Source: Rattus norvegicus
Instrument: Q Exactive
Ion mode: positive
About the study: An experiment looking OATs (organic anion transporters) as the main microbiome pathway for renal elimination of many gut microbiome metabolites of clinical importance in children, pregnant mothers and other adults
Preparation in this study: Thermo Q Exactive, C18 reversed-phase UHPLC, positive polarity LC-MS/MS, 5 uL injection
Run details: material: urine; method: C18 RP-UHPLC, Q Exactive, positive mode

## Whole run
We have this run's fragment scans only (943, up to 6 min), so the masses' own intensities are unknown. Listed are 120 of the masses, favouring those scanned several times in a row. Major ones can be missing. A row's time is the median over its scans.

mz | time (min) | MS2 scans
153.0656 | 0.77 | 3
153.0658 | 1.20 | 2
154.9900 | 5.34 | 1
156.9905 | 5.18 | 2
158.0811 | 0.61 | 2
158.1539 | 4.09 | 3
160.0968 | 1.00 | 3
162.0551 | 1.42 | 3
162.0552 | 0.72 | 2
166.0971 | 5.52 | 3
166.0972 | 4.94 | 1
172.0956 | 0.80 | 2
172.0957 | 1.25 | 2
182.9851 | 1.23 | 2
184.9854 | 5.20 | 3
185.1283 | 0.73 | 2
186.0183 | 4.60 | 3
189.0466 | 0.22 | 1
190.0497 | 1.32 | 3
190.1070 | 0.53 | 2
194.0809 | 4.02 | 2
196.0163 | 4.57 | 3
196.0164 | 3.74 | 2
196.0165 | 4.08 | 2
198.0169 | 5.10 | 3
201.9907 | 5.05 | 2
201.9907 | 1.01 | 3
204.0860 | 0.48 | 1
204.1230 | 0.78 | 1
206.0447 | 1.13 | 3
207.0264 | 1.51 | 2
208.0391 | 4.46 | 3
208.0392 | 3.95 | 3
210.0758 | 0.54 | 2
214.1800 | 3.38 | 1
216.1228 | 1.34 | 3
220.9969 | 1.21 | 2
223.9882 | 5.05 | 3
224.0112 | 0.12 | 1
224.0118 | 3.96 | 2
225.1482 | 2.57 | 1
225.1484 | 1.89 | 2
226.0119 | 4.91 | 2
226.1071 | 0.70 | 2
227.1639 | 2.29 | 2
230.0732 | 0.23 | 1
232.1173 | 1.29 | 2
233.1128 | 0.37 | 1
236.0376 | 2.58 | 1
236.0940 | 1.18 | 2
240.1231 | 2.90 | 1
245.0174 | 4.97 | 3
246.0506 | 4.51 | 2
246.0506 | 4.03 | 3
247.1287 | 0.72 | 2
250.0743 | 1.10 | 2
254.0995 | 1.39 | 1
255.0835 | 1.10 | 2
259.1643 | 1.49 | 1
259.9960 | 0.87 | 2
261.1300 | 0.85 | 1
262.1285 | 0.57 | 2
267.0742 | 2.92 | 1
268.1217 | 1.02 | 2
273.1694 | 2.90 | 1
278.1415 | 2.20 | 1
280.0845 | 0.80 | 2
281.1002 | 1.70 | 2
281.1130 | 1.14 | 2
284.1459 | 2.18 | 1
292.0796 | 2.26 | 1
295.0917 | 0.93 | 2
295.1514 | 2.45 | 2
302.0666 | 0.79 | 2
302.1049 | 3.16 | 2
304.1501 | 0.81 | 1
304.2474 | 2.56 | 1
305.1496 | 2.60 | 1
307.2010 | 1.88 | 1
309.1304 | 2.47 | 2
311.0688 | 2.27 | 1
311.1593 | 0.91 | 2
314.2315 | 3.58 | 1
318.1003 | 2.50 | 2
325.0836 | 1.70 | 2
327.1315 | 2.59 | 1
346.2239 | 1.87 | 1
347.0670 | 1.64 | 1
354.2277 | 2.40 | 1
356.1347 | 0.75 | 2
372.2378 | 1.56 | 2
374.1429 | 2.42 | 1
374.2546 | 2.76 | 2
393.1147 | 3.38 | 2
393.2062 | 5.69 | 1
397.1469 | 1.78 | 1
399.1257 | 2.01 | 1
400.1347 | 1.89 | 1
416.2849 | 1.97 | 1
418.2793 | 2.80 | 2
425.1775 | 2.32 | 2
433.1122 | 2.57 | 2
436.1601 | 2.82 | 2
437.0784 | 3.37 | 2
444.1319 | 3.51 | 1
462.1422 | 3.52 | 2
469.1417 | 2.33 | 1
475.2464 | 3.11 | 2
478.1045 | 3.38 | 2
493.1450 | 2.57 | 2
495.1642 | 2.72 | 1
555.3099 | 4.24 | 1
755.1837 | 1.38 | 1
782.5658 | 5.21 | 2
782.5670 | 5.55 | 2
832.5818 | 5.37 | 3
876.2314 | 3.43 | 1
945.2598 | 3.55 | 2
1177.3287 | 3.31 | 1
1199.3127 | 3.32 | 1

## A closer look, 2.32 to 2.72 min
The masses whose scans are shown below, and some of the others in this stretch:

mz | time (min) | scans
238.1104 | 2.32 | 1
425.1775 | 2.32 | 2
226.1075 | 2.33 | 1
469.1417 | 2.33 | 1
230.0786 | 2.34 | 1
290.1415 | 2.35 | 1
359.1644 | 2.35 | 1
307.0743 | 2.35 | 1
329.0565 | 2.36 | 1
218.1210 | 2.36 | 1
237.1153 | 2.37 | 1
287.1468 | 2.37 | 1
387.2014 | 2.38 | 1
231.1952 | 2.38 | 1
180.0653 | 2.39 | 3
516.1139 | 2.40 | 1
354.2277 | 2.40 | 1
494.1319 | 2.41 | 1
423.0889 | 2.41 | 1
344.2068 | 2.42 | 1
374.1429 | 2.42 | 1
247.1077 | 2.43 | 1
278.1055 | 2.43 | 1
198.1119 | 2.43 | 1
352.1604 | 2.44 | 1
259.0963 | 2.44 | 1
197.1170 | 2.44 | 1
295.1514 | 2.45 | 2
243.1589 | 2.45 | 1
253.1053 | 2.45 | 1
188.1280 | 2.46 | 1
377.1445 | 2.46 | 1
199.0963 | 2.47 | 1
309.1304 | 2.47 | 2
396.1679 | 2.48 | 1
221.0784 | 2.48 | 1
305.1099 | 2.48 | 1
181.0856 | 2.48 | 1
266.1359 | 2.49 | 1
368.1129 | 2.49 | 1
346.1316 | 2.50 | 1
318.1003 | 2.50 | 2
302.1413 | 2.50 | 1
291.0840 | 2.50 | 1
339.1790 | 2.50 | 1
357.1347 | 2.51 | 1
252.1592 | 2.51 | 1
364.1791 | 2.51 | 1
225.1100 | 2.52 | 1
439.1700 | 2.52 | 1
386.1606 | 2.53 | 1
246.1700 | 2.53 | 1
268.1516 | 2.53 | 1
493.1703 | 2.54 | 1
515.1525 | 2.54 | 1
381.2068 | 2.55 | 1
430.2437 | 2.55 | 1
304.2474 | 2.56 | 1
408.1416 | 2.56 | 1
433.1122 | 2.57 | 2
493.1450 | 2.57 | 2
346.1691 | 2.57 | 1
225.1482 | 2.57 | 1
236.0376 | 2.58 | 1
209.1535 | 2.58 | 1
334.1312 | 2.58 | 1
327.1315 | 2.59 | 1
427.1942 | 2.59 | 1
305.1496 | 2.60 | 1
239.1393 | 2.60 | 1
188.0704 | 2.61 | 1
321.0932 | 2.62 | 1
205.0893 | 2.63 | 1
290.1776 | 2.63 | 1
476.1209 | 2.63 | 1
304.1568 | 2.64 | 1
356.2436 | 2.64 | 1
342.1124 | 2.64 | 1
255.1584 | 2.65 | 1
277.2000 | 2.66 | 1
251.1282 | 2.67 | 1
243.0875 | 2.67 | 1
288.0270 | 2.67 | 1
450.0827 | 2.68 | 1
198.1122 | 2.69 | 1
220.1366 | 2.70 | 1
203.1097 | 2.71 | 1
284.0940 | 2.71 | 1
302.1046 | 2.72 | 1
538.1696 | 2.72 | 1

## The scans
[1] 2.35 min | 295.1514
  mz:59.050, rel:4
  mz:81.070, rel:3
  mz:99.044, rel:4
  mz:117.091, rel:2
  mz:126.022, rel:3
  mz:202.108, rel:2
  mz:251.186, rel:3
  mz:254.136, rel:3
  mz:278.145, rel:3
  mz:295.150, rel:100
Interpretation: The ion is C14H24NaO5+. This ion alone may not settle the call.

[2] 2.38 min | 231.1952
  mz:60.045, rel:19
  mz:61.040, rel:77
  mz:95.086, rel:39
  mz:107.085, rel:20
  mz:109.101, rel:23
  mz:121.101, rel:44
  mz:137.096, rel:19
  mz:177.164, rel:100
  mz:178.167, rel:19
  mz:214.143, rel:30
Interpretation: The ion is C13H27O3+.
Peaks: 177.164 = C13H21+ (loss of 3 H2O); 121.101 = C9H13+; 109.101 = C8H13+; 107.085 = C8H11+; 95.086 = C7H11+

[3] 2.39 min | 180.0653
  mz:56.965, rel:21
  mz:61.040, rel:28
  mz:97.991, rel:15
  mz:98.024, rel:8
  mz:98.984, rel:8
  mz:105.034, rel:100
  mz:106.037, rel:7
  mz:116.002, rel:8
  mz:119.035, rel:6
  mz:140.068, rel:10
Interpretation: The ion is C9H10NO3+.
Peaks: 105.034 = C7H5O+ (loss of C2H5NO2); 98.024 = C4H4NO2+ (loss of C5H6O)

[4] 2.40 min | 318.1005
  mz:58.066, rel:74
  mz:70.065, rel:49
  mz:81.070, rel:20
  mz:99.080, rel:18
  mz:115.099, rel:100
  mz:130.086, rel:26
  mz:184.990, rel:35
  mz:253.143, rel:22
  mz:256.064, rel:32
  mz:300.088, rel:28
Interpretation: Ion C13H20NO6S+, likely [M+H]+ of C13H19NO6S; structure open. Class: Benzene and substituted derivatives.
Peaks: 256.064 = C11H14NO4S+ (loss of C2H6O2); 184.990 = C7H5O4S+; 130.086 = C6H12NO2+; 99.080 = C6H11O+; 81.070 = C6H9+; 70.065 = C4H8N+; 58.066 = C3H8N+

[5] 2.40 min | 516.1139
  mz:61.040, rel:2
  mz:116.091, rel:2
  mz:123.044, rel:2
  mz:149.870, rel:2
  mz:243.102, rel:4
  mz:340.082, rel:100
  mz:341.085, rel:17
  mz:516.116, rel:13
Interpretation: Neutral losses: C6H8O6 to 340.082. Tentative formulas, best first: C16H28N3O12P2+, score 0.43.

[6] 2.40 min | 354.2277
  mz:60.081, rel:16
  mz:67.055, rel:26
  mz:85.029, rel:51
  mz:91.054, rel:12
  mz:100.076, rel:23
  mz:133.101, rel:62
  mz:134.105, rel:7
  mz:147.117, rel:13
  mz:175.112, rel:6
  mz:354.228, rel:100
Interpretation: Fragments are those of a acylcarnitine. Mass fits CAR 12:3;O, C19H31NO5, as [M+H]+.
Peaks: 354.228 = precursor; 175.112 = C12H15O+; 147.117 = C11H15+; 133.101 = C10H13+; 100.076 = C5H10NO+; 91.054 = C7H7+; 85.029 = C4H5O2+; 67.055 = C5H7+; 60.081 = C3H10N+

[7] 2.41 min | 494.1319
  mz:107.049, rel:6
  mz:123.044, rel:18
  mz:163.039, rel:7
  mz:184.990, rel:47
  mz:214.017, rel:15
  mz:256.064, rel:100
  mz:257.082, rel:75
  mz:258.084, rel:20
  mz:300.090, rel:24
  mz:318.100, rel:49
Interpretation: Neutral losses: C6H8O6 to 318.100. Low-mass fragments fit 123.044 C7H7O2+, 107.049 C7H7O+.

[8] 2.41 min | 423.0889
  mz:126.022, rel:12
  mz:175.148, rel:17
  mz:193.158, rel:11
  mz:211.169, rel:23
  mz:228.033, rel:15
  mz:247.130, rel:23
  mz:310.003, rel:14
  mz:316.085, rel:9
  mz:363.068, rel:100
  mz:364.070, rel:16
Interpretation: Neutral losses: C2H4O2 to 363.068. Tentative formulas, best first: C15H23N2O8S2+, score 0.61. If C15H23N2O8S2+: assigned ions: 363.068 C13H19N2O6S2+, 316.085 C13H18NO6S+, 310.003 C9H12NO7S2+, 228.033 C9H10NO4S+, 211.169 C13H23O2+, 193.158 C13H21O+, 175.148 C13H19+, 126.022 C2H8NO3S+.

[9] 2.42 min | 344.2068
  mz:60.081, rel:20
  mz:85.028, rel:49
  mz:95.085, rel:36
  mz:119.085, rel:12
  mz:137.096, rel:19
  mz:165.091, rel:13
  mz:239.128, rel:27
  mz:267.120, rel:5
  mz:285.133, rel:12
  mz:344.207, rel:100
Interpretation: acylcarnitine; CAR 10:2;O2; C17H29NO6; [M+H]+.
Peaks: 344.207 = precursor; 285.133 = C14H21O6+ (loss of C3H9N); 239.128 = C13H19O4+; 165.091 = C10H13O2+; 137.096 = C9H13O+; 119.085 = C9H11+; 95.085 = C7H11+; 85.028 = C4H5O2+; 60.081 = C3H10N+

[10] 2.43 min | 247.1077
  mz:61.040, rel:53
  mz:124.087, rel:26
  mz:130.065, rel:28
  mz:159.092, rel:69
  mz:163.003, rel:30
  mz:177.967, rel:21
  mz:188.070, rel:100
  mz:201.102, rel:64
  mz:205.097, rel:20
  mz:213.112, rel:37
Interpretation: C13H14N2O3, [M+H]+: N-Acetyltryptophan or an isomer (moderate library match). C(Cc1c[nH]c2ccccc12)(N=C(C)O)C(=O)O.
Peaks: 205.097 = C11H13N2O2+ (loss of C2H2O); 201.102 = C12H13N2O+ (loss of CH2O2); 188.070 = C11H10NO2+ (loss of C2H5NO); 159.092 = C10H11N2+ (loss of C3H4O3); 130.065 = C9H8N+

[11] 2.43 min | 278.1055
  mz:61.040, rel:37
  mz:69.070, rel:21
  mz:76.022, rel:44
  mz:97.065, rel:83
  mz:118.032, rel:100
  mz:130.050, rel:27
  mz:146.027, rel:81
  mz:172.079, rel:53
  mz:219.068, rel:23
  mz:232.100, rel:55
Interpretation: Ion C11H20NO5S+, likely [M+H]+ of C11H19NO5S; structure open. Class: Carboxylic acids and derivatives.
Peaks: 232.100 = C10H18NO3S+ (loss of CH2O2); 219.068 = C9H15O4S+ (loss of C2H5NO); 172.079 = C8H14NOS+; 146.027 = C5H8NO2S+; 130.050 = C5H8NO3+; 118.032 = C4H8NOS+; 97.065 = C6H9O+; 76.022 = C2H6NS+; 69.070 = C5H9+
Possible structures for C11H19NO5S [M+H]+ (probability): 6-(2-acetamido-2-carboxyethyl)sulfanylhexanoic acid, CC(=O)NC(CSCCCCCC(=O)O)C(=O)O: 0.12; CCCC(CC(=O)O)SCC(NC(C)=O)C(=O)O (in silico): 0.12; something else: 0.76

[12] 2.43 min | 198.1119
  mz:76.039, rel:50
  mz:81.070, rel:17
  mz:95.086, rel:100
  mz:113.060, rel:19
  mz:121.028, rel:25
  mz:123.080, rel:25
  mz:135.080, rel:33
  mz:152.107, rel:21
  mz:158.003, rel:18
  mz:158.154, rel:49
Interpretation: The ion is C10H16NO3+. Class: Carboxylic acids and derivatives.
Peaks: 152.107 = C9H14NO+ (loss of CH2O2); 135.080 = C9H11O+ (loss of CH5NO2); 123.080 = C8H11O+ (loss of C2H5NO2); 121.028 = C7H5O2+; 113.060 = C6H9O2+ (loss of C4H7NO); 95.086 = C7H11+; 81.070 = C6H9+; 76.039 = C2H6NO2+

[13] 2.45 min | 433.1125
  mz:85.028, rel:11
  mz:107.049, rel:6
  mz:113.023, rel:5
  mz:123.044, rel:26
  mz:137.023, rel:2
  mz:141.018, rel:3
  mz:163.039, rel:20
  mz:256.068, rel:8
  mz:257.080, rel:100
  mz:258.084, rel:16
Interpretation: The ion is C21H21O10+. Class: Isoflavonoids.
Peaks: 257.080 = C15H13O4+; 163.039 = C9H7O3+; 123.044 = C7H7O2+; 113.023 = C5H5O3+; 107.049 = C7H7O+; 85.028 = C4H5O2+

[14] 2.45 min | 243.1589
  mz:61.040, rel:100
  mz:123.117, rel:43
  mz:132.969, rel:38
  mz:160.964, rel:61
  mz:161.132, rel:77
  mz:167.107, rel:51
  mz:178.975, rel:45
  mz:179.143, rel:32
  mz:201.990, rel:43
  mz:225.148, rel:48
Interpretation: Ion C13H23O4+, likely [M+H]+ of C13H22O4; structure open.
Peaks: 225.148 = C13H21O3+ (loss of H2O); 179.143 = C12H19O+ (loss of CH2O2 + H2O); 167.107 = C10H15O2+ (loss of C3H8O2); 161.132 = C12H17+; 123.117 = C9H15+

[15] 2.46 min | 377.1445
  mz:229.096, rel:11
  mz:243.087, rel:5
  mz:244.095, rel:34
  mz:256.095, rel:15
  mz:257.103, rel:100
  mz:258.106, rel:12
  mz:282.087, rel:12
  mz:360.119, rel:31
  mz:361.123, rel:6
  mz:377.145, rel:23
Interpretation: [M+H]+ of C17H20N4O6, probably Riboflavin, Cc1cc2nc3c(=O)[nH]c(=O)nc-3n(CC(O)C(O)C(O)CO)c2cc1C. Class: Pteridines and derivatives.
Peaks: 377.145 = precursor; 360.119 = C17H18N3O6+ (loss of NH3); 282.087 = C15H12N3O3+; 257.103 = C13H13N4O2+; 229.096 = C13H13N2O2+
Possible structures for C17H20N4O6 [M+H]+ (probability): Riboflavin, Cc1cc2nc3c(=O)[nH]c(=O)nc-3n(CC(O)C(O)C(O)CO)c2cc1C: 0.78; something else: 0.22

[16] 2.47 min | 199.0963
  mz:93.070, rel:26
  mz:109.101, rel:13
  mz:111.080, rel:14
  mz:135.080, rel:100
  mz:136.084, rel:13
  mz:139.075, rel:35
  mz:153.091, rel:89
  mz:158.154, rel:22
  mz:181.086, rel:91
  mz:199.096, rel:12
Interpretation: Ion C10H15O4+, likely [M+H]+ of C10H14O4; structure open.
Peaks: 199.096 = precursor; 181.086 = C10H13O3+ (loss of H2O); 153.091 = C9H13O2+ (loss of CH2O2); 139.075 = C8H11O2+ (loss of C2H4O2); 135.080 = C9H11O+ (loss of CH2O2 + H2O); 111.080 = C7H11O+ (loss of C3H4O3); 109.101 = C8H13+ (loss of C2H2O4); 93.070 = C7H9+

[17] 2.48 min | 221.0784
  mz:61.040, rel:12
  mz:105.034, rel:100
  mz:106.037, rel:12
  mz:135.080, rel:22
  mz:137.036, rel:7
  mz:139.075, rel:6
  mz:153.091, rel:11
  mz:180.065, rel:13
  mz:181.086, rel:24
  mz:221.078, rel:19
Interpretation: Comes out with scan 16, and together they fit one molecule, C10H14O4, as [M+H]+ there and [M+Na]+ here. So this ion is probably C10H14NaO4+.
Peaks: 221.078 = precursor; 181.086 = C10H13O3+ (loss of HNaO); 153.091 = C9H13O2+ (loss of CHNaO2); 139.075 = C8H11O2+ (loss of C2H3NaO2); 135.080 = C9H11O+ (loss of CH3NaO3); 105.034 = C7H5O+

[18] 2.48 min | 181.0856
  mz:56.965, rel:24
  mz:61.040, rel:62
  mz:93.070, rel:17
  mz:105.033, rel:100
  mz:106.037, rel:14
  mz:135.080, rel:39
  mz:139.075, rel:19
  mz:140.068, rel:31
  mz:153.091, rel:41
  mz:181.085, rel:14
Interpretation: Comes out with scan 16, and together they fit one molecule, C10H14O4, as [M+H]+ there and [M+H-H2O]+ here. That would make the ion C10H13O3+.
Peaks: 181.085 = precursor; 153.091 = C9H13O2+ (loss of CO); 139.075 = C8H11O2+ (loss of C2H2O); 135.080 = C9H11O+ (loss of CH2O2); 105.033 = C7H5O+ (loss of C3H8O2); 93.070 = C7H9+ (loss of C3H4O3)

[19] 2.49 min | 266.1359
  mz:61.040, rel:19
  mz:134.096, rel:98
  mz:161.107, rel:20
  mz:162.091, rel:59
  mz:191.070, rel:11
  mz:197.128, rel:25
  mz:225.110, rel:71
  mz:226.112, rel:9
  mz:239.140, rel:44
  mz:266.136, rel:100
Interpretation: Best ion formula, uncertain: C12H21NNaO4+. Class: Carboxylic acids and derivatives.
Peaks: 266.136 = precursor; 225.110 = C10H18NaO4+ (loss of C2H3N); 162.091 = C10H12NO+; 134.096 = C9H12N+

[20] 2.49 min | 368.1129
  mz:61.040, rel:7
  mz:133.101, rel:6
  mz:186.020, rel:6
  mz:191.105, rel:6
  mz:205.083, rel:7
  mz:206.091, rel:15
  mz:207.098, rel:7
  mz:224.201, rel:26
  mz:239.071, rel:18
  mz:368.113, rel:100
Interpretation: Ion C15H23NNaO6S+, likely [M+Na]+ of C15H23NO6S; structure open. This ion alone may not settle the call.
Peaks: 368.113 = precursor; 239.071 = C10H16NaO3S+; 207.098 = C10H16NaO3+; 205.083 = C10H14NaO3+; 191.105 = C10H16NaO2+; 186.020 = C5H9NNaO3S+; 133.101 = C10H13+

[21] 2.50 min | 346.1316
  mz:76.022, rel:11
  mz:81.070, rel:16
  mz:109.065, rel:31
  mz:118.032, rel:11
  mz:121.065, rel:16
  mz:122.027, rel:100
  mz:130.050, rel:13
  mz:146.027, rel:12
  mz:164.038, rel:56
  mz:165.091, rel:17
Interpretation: Comes out with scan 20, and together they fit one molecule, C15H23NO6S, as [M+Na]+ there and [M+H]+ here. The ion is then C15H24NO6S+.
Peaks: 165.091 = C10H13O2+; 164.038 = C5H10NO3S+; 146.027 = C5H8NO2S+; 130.050 = C5H8NO3+; 122.027 = C3H8NO2S+; 121.065 = C8H9O+; 118.032 = C4H8NOS+; 109.065 = C7H9O+; 81.070 = C6H9+; 76.022 = C2H6NS+

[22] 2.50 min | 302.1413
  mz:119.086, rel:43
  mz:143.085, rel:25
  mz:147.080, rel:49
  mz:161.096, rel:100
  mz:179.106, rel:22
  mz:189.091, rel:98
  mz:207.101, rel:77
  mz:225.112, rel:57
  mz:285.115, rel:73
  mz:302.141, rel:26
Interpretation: The ion is C14H24NO4S+.
Peaks: 302.141 = precursor; 285.115 = C14H21O4S+ (loss of NH3); 225.112 = C12H17O4+ (loss of C2H7NS); 207.101 = C12H15O3+; 189.091 = C12H13O2+; 179.106 = C11H15O2+; 161.096 = C11H13O+; 147.080 = C10H11O+; 143.085 = C11H11+; 119.086 = C9H11+

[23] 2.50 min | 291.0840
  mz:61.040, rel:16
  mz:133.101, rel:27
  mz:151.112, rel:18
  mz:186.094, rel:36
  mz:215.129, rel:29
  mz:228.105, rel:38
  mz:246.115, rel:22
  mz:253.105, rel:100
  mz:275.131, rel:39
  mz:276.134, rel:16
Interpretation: Low-mass fragments fit 151.112 C10H15O+, 133.101 C10H13+.

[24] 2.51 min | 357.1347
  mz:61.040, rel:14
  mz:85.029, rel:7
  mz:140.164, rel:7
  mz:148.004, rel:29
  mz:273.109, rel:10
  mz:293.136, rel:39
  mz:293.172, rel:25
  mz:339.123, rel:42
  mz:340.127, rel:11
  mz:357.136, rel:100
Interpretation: Neutral losses: H2O to 339.123. Low-mass fragments fit 85.029 C4H5O2+.

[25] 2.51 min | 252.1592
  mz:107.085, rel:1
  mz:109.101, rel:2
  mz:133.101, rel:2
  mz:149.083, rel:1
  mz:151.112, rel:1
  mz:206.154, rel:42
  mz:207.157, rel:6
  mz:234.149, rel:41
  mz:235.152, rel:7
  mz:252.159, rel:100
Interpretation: Ion C14H22NO3+, likely [M+H]+ of C14H21NO3; structure open.
Peaks: 252.159 = precursor; 234.149 = C14H20NO2+ (loss of H2O); 206.154 = C13H20NO+ (loss of CH2O2); 133.101 = C10H13+; 109.101 = C8H13+
Possible structures for C14H21NO3 [M+H]+ (probability): CC(C)CC(NCCc1ccc(O)cc1)C(=O)O: 0.10; 8-(5-hydroxy-6-methyl-2-pyridinyl)octanoic acid, Cc1nc(CCCCCCCC(=O)O)ccc1O: 0.06; 2-[(2-hydroxy-2-phenylethyl)amino]-4-methylpentanoic acid, CC(C)CC(NCC(O)c1ccccc1)C(=O)O: 0.05; something else: 0.79

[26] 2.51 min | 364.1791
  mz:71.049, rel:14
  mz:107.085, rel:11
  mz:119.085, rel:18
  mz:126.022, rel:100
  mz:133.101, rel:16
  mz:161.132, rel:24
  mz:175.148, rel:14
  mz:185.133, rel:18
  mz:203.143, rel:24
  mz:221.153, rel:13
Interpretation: A weak lead: FA 14:2;O2 amide of taurine, C16H29NO6S, [M+H]+.
Peaks: 221.153 = C14H21O2+; 203.143 = C14H19O+; 185.133 = C14H17+; 175.148 = C13H19+; 161.132 = C12H17+; 133.101 = C10H13+; 126.022 = C2H8NO3S+; 119.085 = C9H11+; 107.085 = C8H11+; 71.049 = C4H7O+

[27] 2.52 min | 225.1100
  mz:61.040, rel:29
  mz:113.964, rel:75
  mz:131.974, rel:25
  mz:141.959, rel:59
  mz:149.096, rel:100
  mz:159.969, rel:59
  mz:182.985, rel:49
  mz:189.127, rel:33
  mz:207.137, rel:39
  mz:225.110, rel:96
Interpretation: Unknown.

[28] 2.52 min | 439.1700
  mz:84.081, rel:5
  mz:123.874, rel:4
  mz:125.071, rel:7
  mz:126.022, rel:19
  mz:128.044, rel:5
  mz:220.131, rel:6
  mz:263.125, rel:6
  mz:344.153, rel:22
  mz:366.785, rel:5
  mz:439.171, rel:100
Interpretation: Low-mass fragments fit 125.071 C6H9N2O+, 84.081 C5H10N+. Commonly read as 84.081 (lysine or pipecolate immonium), though other structures fit.

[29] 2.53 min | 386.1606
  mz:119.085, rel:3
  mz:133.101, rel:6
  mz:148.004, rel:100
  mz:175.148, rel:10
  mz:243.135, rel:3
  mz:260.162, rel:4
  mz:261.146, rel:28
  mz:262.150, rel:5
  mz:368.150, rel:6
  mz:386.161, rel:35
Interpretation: Appears at about the same time as scan 26, and the two masses fit one molecule, C16H29NO6S, as [M+H]+ there and [M+Na]+ here. The ion is then C16H29NNaO6S+.
Peaks: 386.161 = precursor; 368.150 = C16H27NNaO5S+ (loss of H2O); 261.146 = C14H22NaO3+; 175.148 = C13H19+; 133.101 = C10H13+

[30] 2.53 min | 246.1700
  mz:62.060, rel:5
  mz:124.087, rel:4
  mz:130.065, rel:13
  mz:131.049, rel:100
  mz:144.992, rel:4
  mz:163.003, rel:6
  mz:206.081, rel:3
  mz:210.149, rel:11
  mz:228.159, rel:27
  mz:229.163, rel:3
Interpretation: The ion is C12H24NO4+.
Peaks: 228.159 = C12H22NO3+ (loss of H2O); 210.149 = C12H20NO2+ (loss of 2 H2O); 131.049 = C9H7O+; 130.065 = C9H8N+; 62.060 = C2H8NO+

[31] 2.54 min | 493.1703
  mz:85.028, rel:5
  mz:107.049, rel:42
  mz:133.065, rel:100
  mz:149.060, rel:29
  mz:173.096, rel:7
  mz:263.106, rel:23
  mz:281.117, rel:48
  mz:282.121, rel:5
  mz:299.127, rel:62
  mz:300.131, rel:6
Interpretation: Ion C24H29O11+, likely [M+H]+ of C24H28O11; structure open. Class: Lignan glycosides.
Peaks: 299.127 = C18H19O4+; 281.117 = C18H17O3+; 263.106 = C18H15O2+; 173.096 = C12H13O+; 149.060 = C9H9O2+; 133.065 = C9H9O+; 107.049 = C7H7O+; 85.028 = C4H5O2+

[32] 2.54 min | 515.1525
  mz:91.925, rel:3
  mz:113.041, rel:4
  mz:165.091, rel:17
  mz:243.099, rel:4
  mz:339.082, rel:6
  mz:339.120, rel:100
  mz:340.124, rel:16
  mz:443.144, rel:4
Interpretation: Comes out with scan 31, and the two masses fit one molecule, C24H28O11, as [M+H]+ there and [M+Na]+ here. That would make the ion C24H28NaO11+.
Peaks: 339.120 = C18H20NaO5+; 339.082 = C17H16NaO6+; 243.099 = C13H16NaO3+; 165.091 = C10H13O2+

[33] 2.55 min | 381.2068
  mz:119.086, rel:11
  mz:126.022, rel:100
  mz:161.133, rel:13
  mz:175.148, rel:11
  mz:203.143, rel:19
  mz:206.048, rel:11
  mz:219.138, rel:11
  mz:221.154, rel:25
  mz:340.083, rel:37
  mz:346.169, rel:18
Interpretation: Appears at about the same time as scan 26, and together they fit one molecule, C16H29NO6S, as [M+H]+ there and [M+NH4]+ here. The ion is then C16H33N2O6S+.
Peaks: 346.169 = C16H28NO5S+ (loss of H2O + NH3); 221.154 = C14H21O2+; 219.138 = C14H19O2+; 206.048 = C7H12NO4S+; 203.143 = C14H19O+; 175.148 = C13H19+; 161.133 = C12H17+; 126.022 = C2H8NO3S+; 119.086 = C9H11+

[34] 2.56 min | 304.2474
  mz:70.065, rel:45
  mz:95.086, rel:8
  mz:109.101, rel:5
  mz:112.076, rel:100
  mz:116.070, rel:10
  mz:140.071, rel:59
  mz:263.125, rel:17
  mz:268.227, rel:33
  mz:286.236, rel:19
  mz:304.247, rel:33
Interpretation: Ion C16H34NO4+, likely [M+H]+ of C16H33NO4; structure open. This scan alone may not settle the call.
Peaks: 304.247 = precursor; 268.227 = C16H30NO2+ (loss of 2 H2O); 140.071 = C7H10NO2+; 116.070 = C5H10NO2+; 112.076 = C6H10NO+; 109.101 = C8H13+; 95.086 = C7H11+; 70.065 = C4H8N+

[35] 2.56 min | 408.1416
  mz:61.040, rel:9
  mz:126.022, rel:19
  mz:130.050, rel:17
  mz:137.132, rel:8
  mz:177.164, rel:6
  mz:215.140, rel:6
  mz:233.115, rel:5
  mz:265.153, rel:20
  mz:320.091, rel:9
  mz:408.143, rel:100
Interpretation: Appears at about the same time as scan 26, and together they fit one molecule, C16H29NO6S, as [M+H]+ there and [M+2Na-H]+ here. From this scan alone: Low-mass fragments fit 137.132 C10H17+, 130.050 C5H8NO3+.

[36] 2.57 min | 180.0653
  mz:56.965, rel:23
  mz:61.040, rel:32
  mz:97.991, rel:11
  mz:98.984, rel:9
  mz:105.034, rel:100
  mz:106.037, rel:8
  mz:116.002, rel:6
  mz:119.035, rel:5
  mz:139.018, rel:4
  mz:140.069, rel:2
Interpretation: The ion is C9H10NO3+. Class: Benzene and substituted derivatives.
Peaks: 105.034 = C7H5O+ (loss of C2H5NO2)

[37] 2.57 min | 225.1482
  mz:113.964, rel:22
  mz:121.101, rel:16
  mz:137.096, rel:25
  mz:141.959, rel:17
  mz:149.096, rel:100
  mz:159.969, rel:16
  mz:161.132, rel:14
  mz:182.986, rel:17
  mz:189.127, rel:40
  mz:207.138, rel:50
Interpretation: The ion is C13H21O3+.
Peaks: 207.138 = C13H19O2+ (loss of H2O); 189.127 = C13H17O+ (loss of 2 H2O); 161.132 = C12H17+ (loss of CH2O2 + H2O); 149.096 = C10H13O+ (loss of C3H8O2); 137.096 = C9H13O+ (loss of C4H8O2); 121.101 = C9H13+

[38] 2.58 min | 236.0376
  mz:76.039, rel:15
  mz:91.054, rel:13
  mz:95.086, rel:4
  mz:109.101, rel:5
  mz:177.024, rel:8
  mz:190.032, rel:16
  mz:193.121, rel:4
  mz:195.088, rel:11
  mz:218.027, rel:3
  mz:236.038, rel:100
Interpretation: Best ion formula, uncertain: C11H10NO3S+. This scan alone may not settle the call.

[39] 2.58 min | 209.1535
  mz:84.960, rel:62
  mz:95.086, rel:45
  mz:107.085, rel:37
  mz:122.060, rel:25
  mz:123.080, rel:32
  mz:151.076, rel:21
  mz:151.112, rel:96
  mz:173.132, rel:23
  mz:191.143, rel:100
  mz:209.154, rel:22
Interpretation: Ion C13H21O2+, likely [M+H]+ of C13H20O2; structure open.
Peaks: 209.154 = precursor; 191.143 = C13H19O+ (loss of H2O); 173.132 = C13H17+ (loss of 2 H2O); 151.112 = C10H15O+ (loss of C3H6O); 151.076 = C9H11O2+ (loss of C4H10); 123.080 = C8H11O+ (loss of C5H10O); 107.085 = C8H11+; 95.086 = C7H11+
Possible structures for C13H20O2 [M+H]+ (probability): CC(=O)C=CC12OC1(C)CCCC2(C)C: 0.10; 3,3,5-trimethyl-4-[(E)-3-oxobut-1-enyl]cyclohexan-1-one, CC(=O)C=CC1C(C)CC(=O)CC1(C)C: 0.06; something else: 0.84

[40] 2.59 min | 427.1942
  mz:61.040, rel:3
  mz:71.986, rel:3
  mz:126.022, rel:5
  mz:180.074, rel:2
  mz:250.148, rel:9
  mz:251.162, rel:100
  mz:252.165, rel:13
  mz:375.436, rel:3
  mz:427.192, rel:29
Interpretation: Best ion formula, uncertain: C19H32NaO9+. This ion alone may not settle the call.
Peaks: 427.192 = precursor; 251.162 = C13H24NaO3+

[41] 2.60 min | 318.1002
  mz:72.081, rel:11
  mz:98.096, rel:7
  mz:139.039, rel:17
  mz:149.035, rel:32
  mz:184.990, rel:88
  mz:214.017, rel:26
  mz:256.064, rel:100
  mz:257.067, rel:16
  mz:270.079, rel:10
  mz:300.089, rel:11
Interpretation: Ion C13H20NO6S+, likely [M+H]+ of C13H19NO6S; structure open. Class: Benzene and substituted derivatives.
Peaks: 300.089 = C13H18NO5S+ (loss of H2O); 270.079 = C12H16NO4S+ (loss of CH4O2); 256.064 = C11H14NO4S+ (loss of C2H6O2); 214.017 = C8H8NO4S+; 184.990 = C7H5O4S+; 139.039 = C7H7O3+; 98.096 = C6H12N+; 72.081 = C4H10N+
Possible structures for C13H19NO6S [M+H]+ (probability): CCCN(CC(O)CO)S(=O)(=O)c1ccc(C(=O)O)cc1 (in silico): 0.12; something else: 0.88

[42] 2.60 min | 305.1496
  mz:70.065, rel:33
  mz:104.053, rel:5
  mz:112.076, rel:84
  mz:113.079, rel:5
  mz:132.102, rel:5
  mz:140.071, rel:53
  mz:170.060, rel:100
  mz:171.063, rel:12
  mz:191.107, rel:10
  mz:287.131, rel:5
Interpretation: Best ion formula, uncertain: C16H21N2O4+. This ion alone may not settle the call.
Peaks: 191.107 = C12H15O2+; 170.060 = C11H8NO+; 140.071 = C7H10NO2+; 132.102 = C6H14NO2+; 112.076 = C6H10NO+; 70.065 = C4H8N+

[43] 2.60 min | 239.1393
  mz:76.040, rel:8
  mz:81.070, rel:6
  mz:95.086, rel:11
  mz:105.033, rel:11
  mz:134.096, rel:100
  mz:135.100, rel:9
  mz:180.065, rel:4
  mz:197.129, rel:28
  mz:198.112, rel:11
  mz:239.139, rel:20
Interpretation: Ion C12H19N2O3+, likely [M+H]+ of C12H18N2O3; structure open.
Peaks: 239.139 = precursor; 198.112 = C10H16NO3+ (loss of C2H3N); 197.129 = C10H17N2O2+ (loss of C2H2O); 180.065 = C9H10NO3+ (loss of C3H9N); 134.096 = C9H12N+; 105.033 = C7H5O+; 95.086 = C7H11+; 81.070 = C6H9+; 76.040 = C2H6NO2+
Possible structures for C12H18N2O3 [M+H]+ (probability): CC(=O)NC(CCCCn1cccc1)C(=O)O (in silico): 0.20; something else: 0.80

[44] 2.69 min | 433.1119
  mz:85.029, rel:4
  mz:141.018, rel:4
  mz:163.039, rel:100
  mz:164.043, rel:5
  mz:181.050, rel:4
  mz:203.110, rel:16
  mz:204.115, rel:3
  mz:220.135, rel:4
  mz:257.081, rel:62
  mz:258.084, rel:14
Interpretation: The ion is C21H21O10+.
Peaks: 257.081 = C15H13O4+; 163.039 = C9H7O3+; 141.018 = C6H5O4+; 85.029 = C4H5O2+

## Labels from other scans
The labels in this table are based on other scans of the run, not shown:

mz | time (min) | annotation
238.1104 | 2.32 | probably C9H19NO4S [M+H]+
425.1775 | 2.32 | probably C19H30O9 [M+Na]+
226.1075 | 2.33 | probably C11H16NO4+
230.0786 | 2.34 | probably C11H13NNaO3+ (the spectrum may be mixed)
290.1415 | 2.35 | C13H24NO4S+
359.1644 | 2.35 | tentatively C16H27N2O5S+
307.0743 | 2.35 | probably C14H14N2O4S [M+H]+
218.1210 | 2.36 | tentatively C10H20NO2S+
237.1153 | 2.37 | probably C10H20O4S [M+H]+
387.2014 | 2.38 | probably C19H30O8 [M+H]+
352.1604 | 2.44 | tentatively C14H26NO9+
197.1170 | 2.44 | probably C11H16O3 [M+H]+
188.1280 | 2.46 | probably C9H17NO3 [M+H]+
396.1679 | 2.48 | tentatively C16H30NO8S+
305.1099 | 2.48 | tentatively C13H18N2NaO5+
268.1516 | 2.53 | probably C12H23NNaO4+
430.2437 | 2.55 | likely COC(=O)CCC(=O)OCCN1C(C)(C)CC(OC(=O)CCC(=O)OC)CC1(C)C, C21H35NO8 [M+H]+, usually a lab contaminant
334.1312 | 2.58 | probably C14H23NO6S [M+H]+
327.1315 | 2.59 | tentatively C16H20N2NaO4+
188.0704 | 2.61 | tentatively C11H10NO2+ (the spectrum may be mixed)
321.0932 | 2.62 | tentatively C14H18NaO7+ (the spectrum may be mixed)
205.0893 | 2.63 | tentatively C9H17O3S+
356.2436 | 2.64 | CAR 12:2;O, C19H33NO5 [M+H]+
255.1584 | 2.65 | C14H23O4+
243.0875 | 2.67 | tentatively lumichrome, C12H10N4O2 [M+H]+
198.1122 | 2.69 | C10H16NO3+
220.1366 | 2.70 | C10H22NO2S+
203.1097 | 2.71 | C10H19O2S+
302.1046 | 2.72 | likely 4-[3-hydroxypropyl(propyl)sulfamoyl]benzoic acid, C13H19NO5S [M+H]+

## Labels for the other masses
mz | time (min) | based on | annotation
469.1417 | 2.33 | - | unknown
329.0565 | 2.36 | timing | probably [M+Na]+ of the molecule that gives 307.0743 (C14H14N2O4S)
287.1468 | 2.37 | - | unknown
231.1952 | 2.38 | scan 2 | C13H27O3+
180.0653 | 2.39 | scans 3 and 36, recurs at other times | C9H10NO3+ (perhaps background, or a peak's tail)
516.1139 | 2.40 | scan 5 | unknown
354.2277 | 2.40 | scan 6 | CAR 12:3;O, C19H31NO5 [M+H]+
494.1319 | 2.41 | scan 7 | unknown
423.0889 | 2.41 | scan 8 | unknown
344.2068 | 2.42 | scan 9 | CAR 10:2;O2, C17H29NO6 [M+H]+
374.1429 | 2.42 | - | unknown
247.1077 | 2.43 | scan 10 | tentatively N-Acetyltryptophan or an isomer, C13H14N2O3 [M+H]+
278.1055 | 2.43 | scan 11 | probably C11H19NO5S [M+H]+
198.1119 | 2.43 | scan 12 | C10H16NO3+
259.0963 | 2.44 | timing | probably [M+Na]+ of the molecule that gives 237.1153 (C10H20O4S)
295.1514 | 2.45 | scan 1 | probably C14H24NaO5+
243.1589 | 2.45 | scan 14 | probably C13H22O4 [M+H]+
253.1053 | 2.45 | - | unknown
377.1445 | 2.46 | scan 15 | likely Riboflavin, C17H20N4O6 [M+H]+
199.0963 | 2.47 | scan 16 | probably C10H14O4 [M+H]+
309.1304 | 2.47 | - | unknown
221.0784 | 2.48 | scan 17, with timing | probably [M+Na]+ of the molecule that gives 199.0963 (C10H14O4)
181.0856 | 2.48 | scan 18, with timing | probably [M+H-H2O]+ of the molecule that gives 199.0963 (C10H14O4)
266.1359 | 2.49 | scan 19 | tentatively C12H21NNaO4+
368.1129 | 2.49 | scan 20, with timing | probably [M+Na]+ of the molecule that gives 346.1316 (C15H23NO6S)
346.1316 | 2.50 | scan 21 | probably C15H23NO6S [M+H]+
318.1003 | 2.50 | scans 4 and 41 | probably C13H19NO6S [M+H]+
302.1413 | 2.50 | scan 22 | C14H24NO4S+
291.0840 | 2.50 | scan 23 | unknown
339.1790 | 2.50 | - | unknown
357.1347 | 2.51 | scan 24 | unknown
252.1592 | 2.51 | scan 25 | probably C14H21NO3 [M+H]+
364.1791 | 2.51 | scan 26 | tentatively FA 14:2;O2 amide of taurine, C16H29NO6S [M+H]+
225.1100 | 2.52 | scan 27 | unknown
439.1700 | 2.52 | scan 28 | unknown
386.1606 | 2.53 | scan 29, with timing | probably [M+Na]+ of the molecule that gives 364.1791 (tentatively FA 14:2;O2 amide of taurine)
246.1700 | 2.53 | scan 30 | C12H24NO4+
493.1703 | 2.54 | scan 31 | probably C24H28O11 [M+H]+
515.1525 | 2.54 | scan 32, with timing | probably [M+Na]+ of the molecule that gives 493.1703 (C24H28O11)
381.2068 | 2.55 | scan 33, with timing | probably [M+NH4]+ of the molecule that gives 364.1791 (tentatively FA 14:2;O2 amide of taurine)
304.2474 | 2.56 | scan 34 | probably C16H33NO4 [M+H]+
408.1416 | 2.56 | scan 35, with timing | probably [M+2Na-H]+ of the molecule that gives 364.1791 (tentatively FA 14:2;O2 amide of taurine)
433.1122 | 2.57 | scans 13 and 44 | C21H21O10+
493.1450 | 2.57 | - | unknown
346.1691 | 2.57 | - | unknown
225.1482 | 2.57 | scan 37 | C13H21O3+
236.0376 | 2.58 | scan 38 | tentatively C11H10NO3S+
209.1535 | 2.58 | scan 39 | probably C13H20O2 [M+H]+
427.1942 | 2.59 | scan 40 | tentatively C19H32NaO9+
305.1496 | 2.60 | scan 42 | tentatively C16H21N2O4+
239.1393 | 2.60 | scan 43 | probably C12H18N2O3 [M+H]+
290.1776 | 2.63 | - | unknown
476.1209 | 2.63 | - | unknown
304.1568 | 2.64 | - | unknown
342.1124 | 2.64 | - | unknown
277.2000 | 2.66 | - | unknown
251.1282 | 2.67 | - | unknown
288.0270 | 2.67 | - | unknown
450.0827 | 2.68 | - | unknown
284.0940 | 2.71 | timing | probably [M+H-H2O]+ of the molecule that gives 302.1046 (C13H19NO5S)
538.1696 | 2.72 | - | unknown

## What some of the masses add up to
- At 2.35 min, 2 masses probably come from one molecule, C14H14N2O4S: 307.0743 [M+H]+ and 329.0565 [M+Na]+.
- At 2.37 min, 2 masses probably come from one molecule, C10H20O4S: 237.1153 [M+H]+ and 259.0963 [M+Na]+.
- At 2.47 min, 3 masses probably come from one molecule, C10H14O4: 199.0963 [M+H]+, 221.0784 [M+Na]+ and 181.0856 [M+H-H2O]+.
- At 2.50 min, 2 masses probably come from one molecule, C15H23NO6S: 346.1316 [M+H]+ and 368.1129 [M+Na]+.
- At 2.51 min, 4 masses probably come from one molecule, tentatively FA 14:2;O2 amide of taurine (C16H29NO6S): 364.1791 [M+H]+, 386.1606 [M+Na]+, 381.2068 [M+NH4]+ and 408.1416 [M+2Na-H]+.
- At 2.54 min, 2 masses probably come from one molecule, C24H28O11: 493.1703 [M+H]+ and 515.1525 [M+Na]+.
- At 2.72 min, 2 masses probably come from one molecule, likely 4-[3-hydroxypropyl(propyl)sulfamoyl]benzoic acid (C13H19NO5S): 302.1046 [M+H]+ and 284.0940 [M+H-H2O]+.